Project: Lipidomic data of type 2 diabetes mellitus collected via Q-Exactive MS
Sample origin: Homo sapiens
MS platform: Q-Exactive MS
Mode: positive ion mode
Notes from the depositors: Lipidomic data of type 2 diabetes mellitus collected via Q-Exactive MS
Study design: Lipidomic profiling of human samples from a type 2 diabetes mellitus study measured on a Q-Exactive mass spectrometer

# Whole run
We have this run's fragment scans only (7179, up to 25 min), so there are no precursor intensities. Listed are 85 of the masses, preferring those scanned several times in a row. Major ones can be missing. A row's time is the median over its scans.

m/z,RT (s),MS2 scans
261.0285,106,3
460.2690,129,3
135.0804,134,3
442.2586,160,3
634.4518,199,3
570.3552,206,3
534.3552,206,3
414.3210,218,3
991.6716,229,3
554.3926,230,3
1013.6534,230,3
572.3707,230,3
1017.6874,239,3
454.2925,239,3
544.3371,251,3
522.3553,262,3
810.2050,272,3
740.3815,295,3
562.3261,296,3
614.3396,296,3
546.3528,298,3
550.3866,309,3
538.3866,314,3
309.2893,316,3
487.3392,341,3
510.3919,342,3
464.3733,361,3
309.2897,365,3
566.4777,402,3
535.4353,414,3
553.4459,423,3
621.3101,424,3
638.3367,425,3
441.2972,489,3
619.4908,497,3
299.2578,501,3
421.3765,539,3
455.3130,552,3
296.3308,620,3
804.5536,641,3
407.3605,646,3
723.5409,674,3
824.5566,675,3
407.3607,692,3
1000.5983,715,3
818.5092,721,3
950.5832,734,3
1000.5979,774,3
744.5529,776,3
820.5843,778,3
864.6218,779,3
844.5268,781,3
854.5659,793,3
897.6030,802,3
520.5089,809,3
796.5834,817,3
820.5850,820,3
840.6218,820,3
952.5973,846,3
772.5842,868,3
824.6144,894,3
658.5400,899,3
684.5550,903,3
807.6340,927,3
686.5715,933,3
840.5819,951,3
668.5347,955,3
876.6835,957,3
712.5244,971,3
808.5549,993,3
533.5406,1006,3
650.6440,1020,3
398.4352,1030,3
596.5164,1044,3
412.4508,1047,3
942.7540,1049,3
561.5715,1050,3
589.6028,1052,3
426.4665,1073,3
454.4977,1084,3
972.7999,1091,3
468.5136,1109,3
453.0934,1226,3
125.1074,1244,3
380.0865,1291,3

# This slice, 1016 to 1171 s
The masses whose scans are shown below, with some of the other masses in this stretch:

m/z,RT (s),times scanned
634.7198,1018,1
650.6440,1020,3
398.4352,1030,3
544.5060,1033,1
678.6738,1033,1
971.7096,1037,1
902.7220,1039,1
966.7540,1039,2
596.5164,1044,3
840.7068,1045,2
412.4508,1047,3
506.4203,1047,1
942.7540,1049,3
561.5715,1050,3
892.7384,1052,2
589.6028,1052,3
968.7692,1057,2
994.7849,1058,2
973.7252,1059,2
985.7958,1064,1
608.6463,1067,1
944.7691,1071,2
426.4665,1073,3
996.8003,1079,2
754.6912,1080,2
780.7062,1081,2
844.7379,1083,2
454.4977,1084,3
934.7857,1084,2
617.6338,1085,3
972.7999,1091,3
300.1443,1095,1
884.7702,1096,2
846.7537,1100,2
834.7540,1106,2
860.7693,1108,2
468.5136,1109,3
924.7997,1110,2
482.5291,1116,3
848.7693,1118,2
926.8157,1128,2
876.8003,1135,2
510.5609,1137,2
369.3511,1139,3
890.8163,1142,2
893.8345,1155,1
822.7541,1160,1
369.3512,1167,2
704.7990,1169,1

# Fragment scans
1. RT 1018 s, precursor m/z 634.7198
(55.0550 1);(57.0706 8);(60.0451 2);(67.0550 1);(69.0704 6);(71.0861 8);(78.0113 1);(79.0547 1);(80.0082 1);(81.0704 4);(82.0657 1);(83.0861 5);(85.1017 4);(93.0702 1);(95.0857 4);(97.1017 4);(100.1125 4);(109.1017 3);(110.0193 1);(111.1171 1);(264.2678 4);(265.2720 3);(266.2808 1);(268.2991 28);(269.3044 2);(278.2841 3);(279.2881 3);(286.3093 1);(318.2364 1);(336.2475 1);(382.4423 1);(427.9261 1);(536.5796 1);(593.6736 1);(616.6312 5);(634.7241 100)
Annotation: Low-mass fragments fit 109.1017 C8H13+, 100.1125 C6H14N+, 97.1017 C7H13+, 95.0857 C7H11+, 85.1017 C6H13+, 83.0861 C6H11+, 81.0704 C6H9+, 71.0861 C5H11+, 69.0704 C5H9+, 60.0451 C2H6NO+, 57.0706 C4H9+.

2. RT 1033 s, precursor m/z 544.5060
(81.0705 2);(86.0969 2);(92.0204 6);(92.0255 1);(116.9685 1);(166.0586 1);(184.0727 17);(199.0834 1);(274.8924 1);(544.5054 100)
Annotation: Low-mass fragments fit 86.0969 C5H12N+, 81.0705 C6H9+.

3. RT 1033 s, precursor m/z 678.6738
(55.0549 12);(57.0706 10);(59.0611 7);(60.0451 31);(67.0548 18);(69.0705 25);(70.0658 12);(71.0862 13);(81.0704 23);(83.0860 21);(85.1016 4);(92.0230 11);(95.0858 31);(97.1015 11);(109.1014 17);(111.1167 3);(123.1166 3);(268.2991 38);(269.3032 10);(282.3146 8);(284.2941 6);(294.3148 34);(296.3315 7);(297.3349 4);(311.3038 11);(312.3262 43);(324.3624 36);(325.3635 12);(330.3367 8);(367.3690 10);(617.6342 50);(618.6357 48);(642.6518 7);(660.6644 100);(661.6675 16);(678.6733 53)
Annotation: Losses from the precursor: H2O to 660.6644. Low-mass fragments fit 109.1014 C8H13+, 97.1015 C7H13+, 95.0858 C7H11+, 83.0860 C6H11+, 81.0704 C6H9+, 71.0862 C5H11+, 70.0658 C4H8N+, 69.0705 C5H9+, 67.0548 C5H7+, 60.0451 C2H6NO+, 55.0549 C4H7+.

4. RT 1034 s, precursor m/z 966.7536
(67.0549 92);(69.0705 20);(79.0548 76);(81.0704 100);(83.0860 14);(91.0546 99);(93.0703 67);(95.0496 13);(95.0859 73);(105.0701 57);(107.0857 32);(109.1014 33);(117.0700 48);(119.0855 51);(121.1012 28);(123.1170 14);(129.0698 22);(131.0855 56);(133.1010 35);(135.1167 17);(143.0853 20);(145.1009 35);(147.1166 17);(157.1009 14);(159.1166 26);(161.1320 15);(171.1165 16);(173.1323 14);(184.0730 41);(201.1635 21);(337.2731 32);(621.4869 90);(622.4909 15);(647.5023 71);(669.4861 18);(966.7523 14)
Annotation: triacylglycerol; TG 60:13; C63H96O6; [M+NH4]+. Sum composition; the individual chains are not resolved.
Peak assignments: 966.7523 C63H100NO6+ (precursor); 201.1635 C15H21+; 173.1323 C13H17+; 171.1165 C13H15+; 161.1320 C12H17+; 159.1166 C12H15+; 157.1009 C12H13+; 147.1166 C11H15+; 145.1009 C11H13+; 143.0853 C11H11+; 135.1167 C10H15+; 133.1010 C10H13+; 131.0855 C10H11+; 129.0698 C10H9+; 123.1170 C9H15+; 121.1012 C9H13+; 119.0855 C9H11+; 117.0700 C9H9+; 109.1014 C8H13+; 107.0857 C8H11+; 105.0701 C8H9+; 95.0859 C7H11+; 95.0496 C6H7O+; 93.0703 C7H9+; 91.0546 C7H7+; 83.0860 C6H11+; 81.0704 C6H9+; 79.0548 C6H7+; 69.0705 C5H9+; 67.0549 C5H7+

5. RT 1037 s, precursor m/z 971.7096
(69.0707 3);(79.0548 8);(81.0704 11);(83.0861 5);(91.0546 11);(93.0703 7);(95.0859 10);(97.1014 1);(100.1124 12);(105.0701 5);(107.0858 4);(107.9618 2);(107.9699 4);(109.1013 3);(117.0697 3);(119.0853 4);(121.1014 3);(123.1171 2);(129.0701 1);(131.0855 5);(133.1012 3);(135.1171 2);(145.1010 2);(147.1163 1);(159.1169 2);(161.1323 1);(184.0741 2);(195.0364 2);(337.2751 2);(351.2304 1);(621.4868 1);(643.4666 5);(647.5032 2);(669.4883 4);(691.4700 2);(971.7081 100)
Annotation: Elutes with scan 4, and together they fit one molecule, C63H96O6, as [M+NH4]+ there and [M+Na]+ here. That would make the ion C63H96NaO6+.
Peak assignments: 971.7081 C63H96NaO6+ (precursor); 691.4700 C45H64NaO4+; 621.4868 C39H66NaO4+; 351.2304 C22H32NaO2+; 337.2751 C21H37O3+; 161.1323 C12H17+; 159.1169 C12H15+; 147.1163 C11H15+; 145.1010 C11H13+; 135.1171 C10H15+; 133.1012 C10H13+; 131.0855 C10H11+; 129.0701 C10H9+; 123.1171 C9H15+; 121.1014 C9H13+; 119.0853 C9H11+; 117.0697 C9H9+; 109.1013 C8H13+; 107.0858 C8H11+; 105.0701 C8H9+; 97.1014 C7H13+; 95.0859 C7H11+; 93.0703 C7H9+; 91.0546 C7H7+; 83.0861 C6H11+; 81.0704 C6H9+; 79.0548 C6H7+; 69.0707 C5H9+

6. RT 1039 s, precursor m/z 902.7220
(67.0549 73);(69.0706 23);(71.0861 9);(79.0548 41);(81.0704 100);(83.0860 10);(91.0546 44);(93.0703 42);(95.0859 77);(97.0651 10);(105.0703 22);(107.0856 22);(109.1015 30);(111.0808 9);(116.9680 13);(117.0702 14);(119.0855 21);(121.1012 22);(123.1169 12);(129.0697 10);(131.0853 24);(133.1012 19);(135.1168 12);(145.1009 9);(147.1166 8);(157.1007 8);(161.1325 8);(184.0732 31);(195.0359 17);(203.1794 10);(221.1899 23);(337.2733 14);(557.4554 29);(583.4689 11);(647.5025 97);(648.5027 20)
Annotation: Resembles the [M+NH4]+ spectrum of TG 58:10 (m/z 944.7702); the precursor differs by -C3H6. 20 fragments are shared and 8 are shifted. Likely C58H92O6, observed as [M+NH4]+. The link is tentative.
Peak assignments: 221.1899 C15H25O+; 203.1794 C15H23+; 161.1325 C12H17+; 157.1007 C12H13+; 147.1166 C11H15+; 145.1009 C11H13+; 135.1168 C10H15+; 133.1012 C10H13+; 131.0853 C10H11+; 129.0697 C10H9+; 123.1169 C9H15+; 121.1012 C9H13+; 119.0855 C9H11+; 117.0702 C9H9+; 109.1015 C8H13+; 107.0856 C8H11+; 105.0703 C8H9+; 95.0859 C7H11+; 93.0703 C7H9+; 91.0546 C7H7+; 81.0704 C6H9+; 79.0548 C6H7+; 67.0549 C5H7+

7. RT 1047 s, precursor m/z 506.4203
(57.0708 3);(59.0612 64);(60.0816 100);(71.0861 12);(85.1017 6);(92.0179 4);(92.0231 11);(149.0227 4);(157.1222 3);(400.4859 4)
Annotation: Best ion formula, uncertain: C31H56NO4+. The call may need more than this one scan. (p = 0.52).
Peak assignments: 85.1017 C6H13+; 71.0861 C5H11+

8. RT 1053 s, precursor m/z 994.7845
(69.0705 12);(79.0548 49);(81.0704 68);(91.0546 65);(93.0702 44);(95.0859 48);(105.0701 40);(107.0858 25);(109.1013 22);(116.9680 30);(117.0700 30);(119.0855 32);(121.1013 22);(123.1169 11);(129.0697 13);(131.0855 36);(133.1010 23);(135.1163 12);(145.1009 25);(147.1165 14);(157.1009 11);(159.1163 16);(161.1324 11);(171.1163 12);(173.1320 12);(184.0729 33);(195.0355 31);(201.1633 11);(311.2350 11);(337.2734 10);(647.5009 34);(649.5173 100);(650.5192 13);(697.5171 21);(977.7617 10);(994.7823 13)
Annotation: triacylglycerol; TG 62:13; C65H100O6; [M+NH4]+.
Peak assignments: 994.7823 C65H104NO6+ (precursor); 977.7617 C65H101O6+ (NH3 lost); 337.2734 C21H37O3+; 173.1320 C13H17+; 171.1163 C13H15+; 161.1324 C12H17+; 159.1163 C12H15+; 157.1009 C12H13+; 147.1165 C11H15+; 145.1009 C11H13+; 135.1163 C10H15+; 133.1010 C10H13+; 131.0855 C10H11+; 129.0697 C10H9+; 123.1169 C9H15+; 121.1013 C9H13+; 119.0855 C9H11+; 117.0700 C9H9+; 109.1013 C8H13+; 107.0858 C8H11+; 105.0701 C8H9+; 95.0859 C7H11+; 93.0702 C7H9+; 91.0546 C7H7+; 81.0704 C6H9+; 79.0548 C6H7+; 69.0705 C5H9+

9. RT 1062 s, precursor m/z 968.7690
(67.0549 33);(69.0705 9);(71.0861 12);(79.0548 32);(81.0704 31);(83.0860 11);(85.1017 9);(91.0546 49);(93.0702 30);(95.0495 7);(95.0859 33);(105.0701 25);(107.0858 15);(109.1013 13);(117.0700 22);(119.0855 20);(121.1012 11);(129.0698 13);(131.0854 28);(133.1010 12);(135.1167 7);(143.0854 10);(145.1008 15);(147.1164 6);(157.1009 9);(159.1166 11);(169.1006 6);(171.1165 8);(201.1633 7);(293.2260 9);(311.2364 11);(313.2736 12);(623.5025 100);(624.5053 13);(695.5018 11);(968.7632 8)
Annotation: [M+NH4]+ of TG 60:12, C63H98O6 (rule-based lipid annotation).
Peak assignments: 968.7632 C63H102NO6+ (precursor); 313.2736 C19H37O3+; 171.1165 C13H15+; 169.1006 C13H13+; 159.1166 C12H15+; 157.1009 C12H13+; 147.1164 C11H15+; 145.1008 C11H13+; 143.0854 C11H11+; 135.1167 C10H15+; 133.1010 C10H13+; 131.0854 C10H11+; 129.0698 C10H9+; 121.1012 C9H13+; 119.0855 C9H11+; 117.0700 C9H9+; 109.1013 C8H13+; 107.0858 C8H11+; 105.0701 C8H9+; 95.0859 C7H11+; 95.0495 C6H7O+; 93.0702 C7H9+; 91.0546 C7H7+; 85.1017 C6H13+; 83.0860 C6H11+; 81.0704 C6H9+; 79.0548 C6H7+; 71.0861 C5H11+; 69.0705 C5H9+; 67.0549 C5H7+

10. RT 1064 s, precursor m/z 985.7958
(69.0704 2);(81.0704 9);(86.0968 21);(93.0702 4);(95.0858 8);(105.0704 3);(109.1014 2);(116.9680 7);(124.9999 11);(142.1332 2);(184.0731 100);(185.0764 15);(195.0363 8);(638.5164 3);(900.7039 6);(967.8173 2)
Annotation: Low-mass fragments fit 95.0858 C7H11+, 86.0968 C5H12N+, 81.0704 C6H9+.

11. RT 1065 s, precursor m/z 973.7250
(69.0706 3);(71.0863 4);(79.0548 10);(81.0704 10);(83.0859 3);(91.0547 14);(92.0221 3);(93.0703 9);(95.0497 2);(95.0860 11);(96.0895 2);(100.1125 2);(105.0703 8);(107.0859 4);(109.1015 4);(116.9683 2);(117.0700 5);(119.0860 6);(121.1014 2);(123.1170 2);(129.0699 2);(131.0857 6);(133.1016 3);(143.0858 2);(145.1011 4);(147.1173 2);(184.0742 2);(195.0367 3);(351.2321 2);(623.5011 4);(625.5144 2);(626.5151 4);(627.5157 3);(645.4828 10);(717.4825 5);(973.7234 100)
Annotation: Elutes with scan 9, and together they fit one molecule, C63H98O6, as [M+NH4]+ there and [M+Na]+ here. The ion is then C63H98NaO6+.
Peak assignments: 973.7234 C63H98NaO6+ (precursor); 627.5157 C44H67O2+; 623.5011 C39H68NaO4+; 351.2321 C24H31O2+; 147.1173 C11H15+; 145.1011 C11H13+; 143.0858 C11H11+; 133.1016 C10H13+; 131.0857 C10H11+; 129.0699 C10H9+; 123.1170 C9H15+; 121.1014 C9H13+; 119.0860 C9H11+; 117.0700 C9H9+; 109.1015 C8H13+; 107.0859 C8H11+; 105.0703 C8H9+; 95.0860 C7H11+; 95.0497 C6H7O+; 93.0703 C7H9+; 91.0547 C7H7+; 83.0859 C6H11+; 81.0704 C6H9+; 79.0548 C6H7+; 71.0863 C5H11+; 69.0706 C5H9+

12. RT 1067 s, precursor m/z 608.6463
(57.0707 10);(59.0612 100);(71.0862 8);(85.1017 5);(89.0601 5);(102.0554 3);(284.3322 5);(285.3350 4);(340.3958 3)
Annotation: Low-mass fragments fit 85.1017 C6H13+, 71.0862 C5H11+.

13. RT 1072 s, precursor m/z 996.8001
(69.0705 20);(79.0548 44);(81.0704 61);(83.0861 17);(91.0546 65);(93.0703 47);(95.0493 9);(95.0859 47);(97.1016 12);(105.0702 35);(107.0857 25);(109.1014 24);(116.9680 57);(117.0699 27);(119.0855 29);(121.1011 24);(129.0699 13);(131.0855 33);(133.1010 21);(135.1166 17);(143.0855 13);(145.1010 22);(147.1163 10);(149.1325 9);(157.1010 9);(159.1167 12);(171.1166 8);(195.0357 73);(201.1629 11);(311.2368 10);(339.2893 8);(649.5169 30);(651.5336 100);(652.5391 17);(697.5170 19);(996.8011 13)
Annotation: Level 3: TG 62:12 | C65H102O6 | [M+NH4]+. Sum composition; the individual chains are not resolved.
Peak assignments: 996.8011 C65H106NO6+ (precursor); 339.2893 C21H39O3+; 311.2368 C22H31O+; 171.1166 C13H15+; 159.1167 C12H15+; 157.1010 C12H13+; 149.1325 C11H17+; 147.1163 C11H15+; 145.1010 C11H13+; 143.0855 C11H11+; 135.1166 C10H15+; 133.1010 C10H13+; 131.0855 C10H11+; 129.0699 C10H9+; 121.1011 C9H13+; 119.0855 C9H11+; 117.0699 C9H9+; 109.1014 C8H13+; 107.0857 C8H11+; 105.0702 C8H9+; 97.1016 C7H13+; 95.0859 C7H11+; 95.0493 C6H7O+; 93.0703 C7H9+; 91.0546 C7H7+; 83.0861 C6H11+; 81.0704 C6H9+; 79.0548 C6H7+; 69.0705 C5H9+

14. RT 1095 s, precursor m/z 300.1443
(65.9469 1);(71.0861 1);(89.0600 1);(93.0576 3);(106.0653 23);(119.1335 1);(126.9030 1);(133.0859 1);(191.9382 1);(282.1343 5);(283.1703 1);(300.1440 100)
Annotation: Best ion formula, uncertain: C14H22NO6+. The call may need more than this one scan. (p = 0.56).
Peak assignments: 300.1440 C14H22NO6+ (precursor); 282.1343 C14H20NO5+ (H2O lost); 106.0653 C7H8N+ (C7H14O6 lost); 93.0576 C6H7N+•; 89.0600 C4H9O2+

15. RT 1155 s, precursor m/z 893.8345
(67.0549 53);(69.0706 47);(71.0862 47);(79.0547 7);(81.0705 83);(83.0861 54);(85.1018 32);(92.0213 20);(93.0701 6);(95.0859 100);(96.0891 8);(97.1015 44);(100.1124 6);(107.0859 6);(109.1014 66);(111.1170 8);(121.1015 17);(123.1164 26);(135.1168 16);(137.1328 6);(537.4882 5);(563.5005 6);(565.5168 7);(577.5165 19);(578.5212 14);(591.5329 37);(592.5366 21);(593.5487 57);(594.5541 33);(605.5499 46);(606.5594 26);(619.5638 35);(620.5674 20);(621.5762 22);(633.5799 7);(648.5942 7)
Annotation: Best ion formula, uncertain: C56H110NO6+.

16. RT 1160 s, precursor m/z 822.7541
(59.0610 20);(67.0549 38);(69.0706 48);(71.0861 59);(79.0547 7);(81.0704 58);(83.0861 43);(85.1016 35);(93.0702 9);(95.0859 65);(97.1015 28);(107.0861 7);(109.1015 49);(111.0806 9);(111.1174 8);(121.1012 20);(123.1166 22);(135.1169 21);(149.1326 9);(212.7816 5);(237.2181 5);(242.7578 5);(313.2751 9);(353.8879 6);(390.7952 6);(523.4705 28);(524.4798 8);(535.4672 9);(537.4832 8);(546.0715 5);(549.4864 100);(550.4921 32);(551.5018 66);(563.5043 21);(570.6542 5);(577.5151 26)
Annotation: Level 3: TG 48:1 | C51H96O6 | [M+NH4]+.
Peak assignments: 563.5043 C36H67O4+; 313.2751 C19H37O3+; 149.1326 C11H17+; 135.1169 C10H15+; 123.1166 C9H15+; 121.1012 C9H13+; 111.1174 C8H15+; 111.0806 C7H11O+; 109.1015 C8H13+; 107.0861 C8H11+; 97.1015 C7H13+; 95.0859 C7H11+; 93.0702 C7H9+; 85.1016 C6H13+; 83.0861 C6H11+; 81.0704 C6H9+; 79.0547 C6H7+; 71.0861 C5H11+; 69.0706 C5H9+; 67.0549 C5H7+

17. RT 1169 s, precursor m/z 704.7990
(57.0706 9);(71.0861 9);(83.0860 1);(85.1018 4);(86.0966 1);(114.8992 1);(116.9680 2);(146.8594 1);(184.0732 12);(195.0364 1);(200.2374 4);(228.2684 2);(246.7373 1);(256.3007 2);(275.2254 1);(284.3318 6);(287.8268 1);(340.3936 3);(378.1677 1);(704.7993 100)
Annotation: Low-mass fragments fit 86.0966 C5H12N+, 85.1018 C6H13+, 83.0860 C6H11+, 71.0861 C5H11+.

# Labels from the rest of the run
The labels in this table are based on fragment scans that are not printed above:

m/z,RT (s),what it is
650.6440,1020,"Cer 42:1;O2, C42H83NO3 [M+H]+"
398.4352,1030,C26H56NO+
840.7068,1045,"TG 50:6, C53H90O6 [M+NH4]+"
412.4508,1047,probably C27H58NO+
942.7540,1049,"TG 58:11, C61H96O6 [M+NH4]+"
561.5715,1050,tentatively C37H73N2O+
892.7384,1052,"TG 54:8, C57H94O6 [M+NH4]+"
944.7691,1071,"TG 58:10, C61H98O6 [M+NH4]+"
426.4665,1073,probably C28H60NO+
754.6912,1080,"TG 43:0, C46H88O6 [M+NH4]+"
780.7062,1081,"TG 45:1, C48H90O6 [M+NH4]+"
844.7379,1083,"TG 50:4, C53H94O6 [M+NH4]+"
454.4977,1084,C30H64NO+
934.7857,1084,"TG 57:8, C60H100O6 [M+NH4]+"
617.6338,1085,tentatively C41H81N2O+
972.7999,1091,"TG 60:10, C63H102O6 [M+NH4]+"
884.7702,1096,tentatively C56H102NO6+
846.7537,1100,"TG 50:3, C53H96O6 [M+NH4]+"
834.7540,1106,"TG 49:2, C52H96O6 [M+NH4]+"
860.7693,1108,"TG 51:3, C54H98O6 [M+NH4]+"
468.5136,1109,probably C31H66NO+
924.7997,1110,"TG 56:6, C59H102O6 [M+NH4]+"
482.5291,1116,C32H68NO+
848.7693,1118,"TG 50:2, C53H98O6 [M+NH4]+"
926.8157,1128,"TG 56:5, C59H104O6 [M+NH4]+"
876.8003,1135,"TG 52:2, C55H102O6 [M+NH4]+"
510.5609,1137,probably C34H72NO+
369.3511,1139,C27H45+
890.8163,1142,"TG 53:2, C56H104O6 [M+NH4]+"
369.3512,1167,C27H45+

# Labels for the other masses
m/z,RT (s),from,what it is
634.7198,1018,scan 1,unassigned
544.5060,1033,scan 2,unassigned
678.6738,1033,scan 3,unassigned
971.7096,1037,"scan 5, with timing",probably [M+Na]+ of the molecule that gives 966.7540 (TG 60:13)
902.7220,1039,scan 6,probably C58H92O6 [M+NH4]+
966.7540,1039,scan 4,"TG 60:13, C63H96O6 [M+NH4]+"
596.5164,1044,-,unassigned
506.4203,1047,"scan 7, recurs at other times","tentatively C31H56NO4+ (perhaps background, or a peak's tail)"
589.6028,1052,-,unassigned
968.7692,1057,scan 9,"TG 60:12, C63H98O6 [M+NH4]+"
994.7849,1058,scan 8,"TG 62:13, C65H100O6 [M+NH4]+"
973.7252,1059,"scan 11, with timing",probably [M+Na]+ of the molecule that gives 968.7692 (TG 60:12)
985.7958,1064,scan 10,unassigned
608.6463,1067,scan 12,unassigned
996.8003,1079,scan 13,"TG 62:12, C65H102O6 [M+NH4]+"
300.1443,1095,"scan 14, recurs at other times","tentatively C14H22NO6+ (perhaps background, or a peak's tail)"
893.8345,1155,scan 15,perhaps an isotope peak of C56H110NO6+
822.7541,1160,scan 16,"TG 48:1, C51H96O6 [M+NH4]+"
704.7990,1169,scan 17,unassigned

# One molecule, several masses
- At 1039 s, 2 masses probably come from one molecule, TG 60:13 (C63H96O6): 966.7540 [M+NH4]+ and 971.7096 [M+Na]+.
- At 1057 s, 2 masses probably come from one molecule, TG 60:12 (C63H98O6): 968.7692 [M+NH4]+ and 973.7252 [M+Na]+.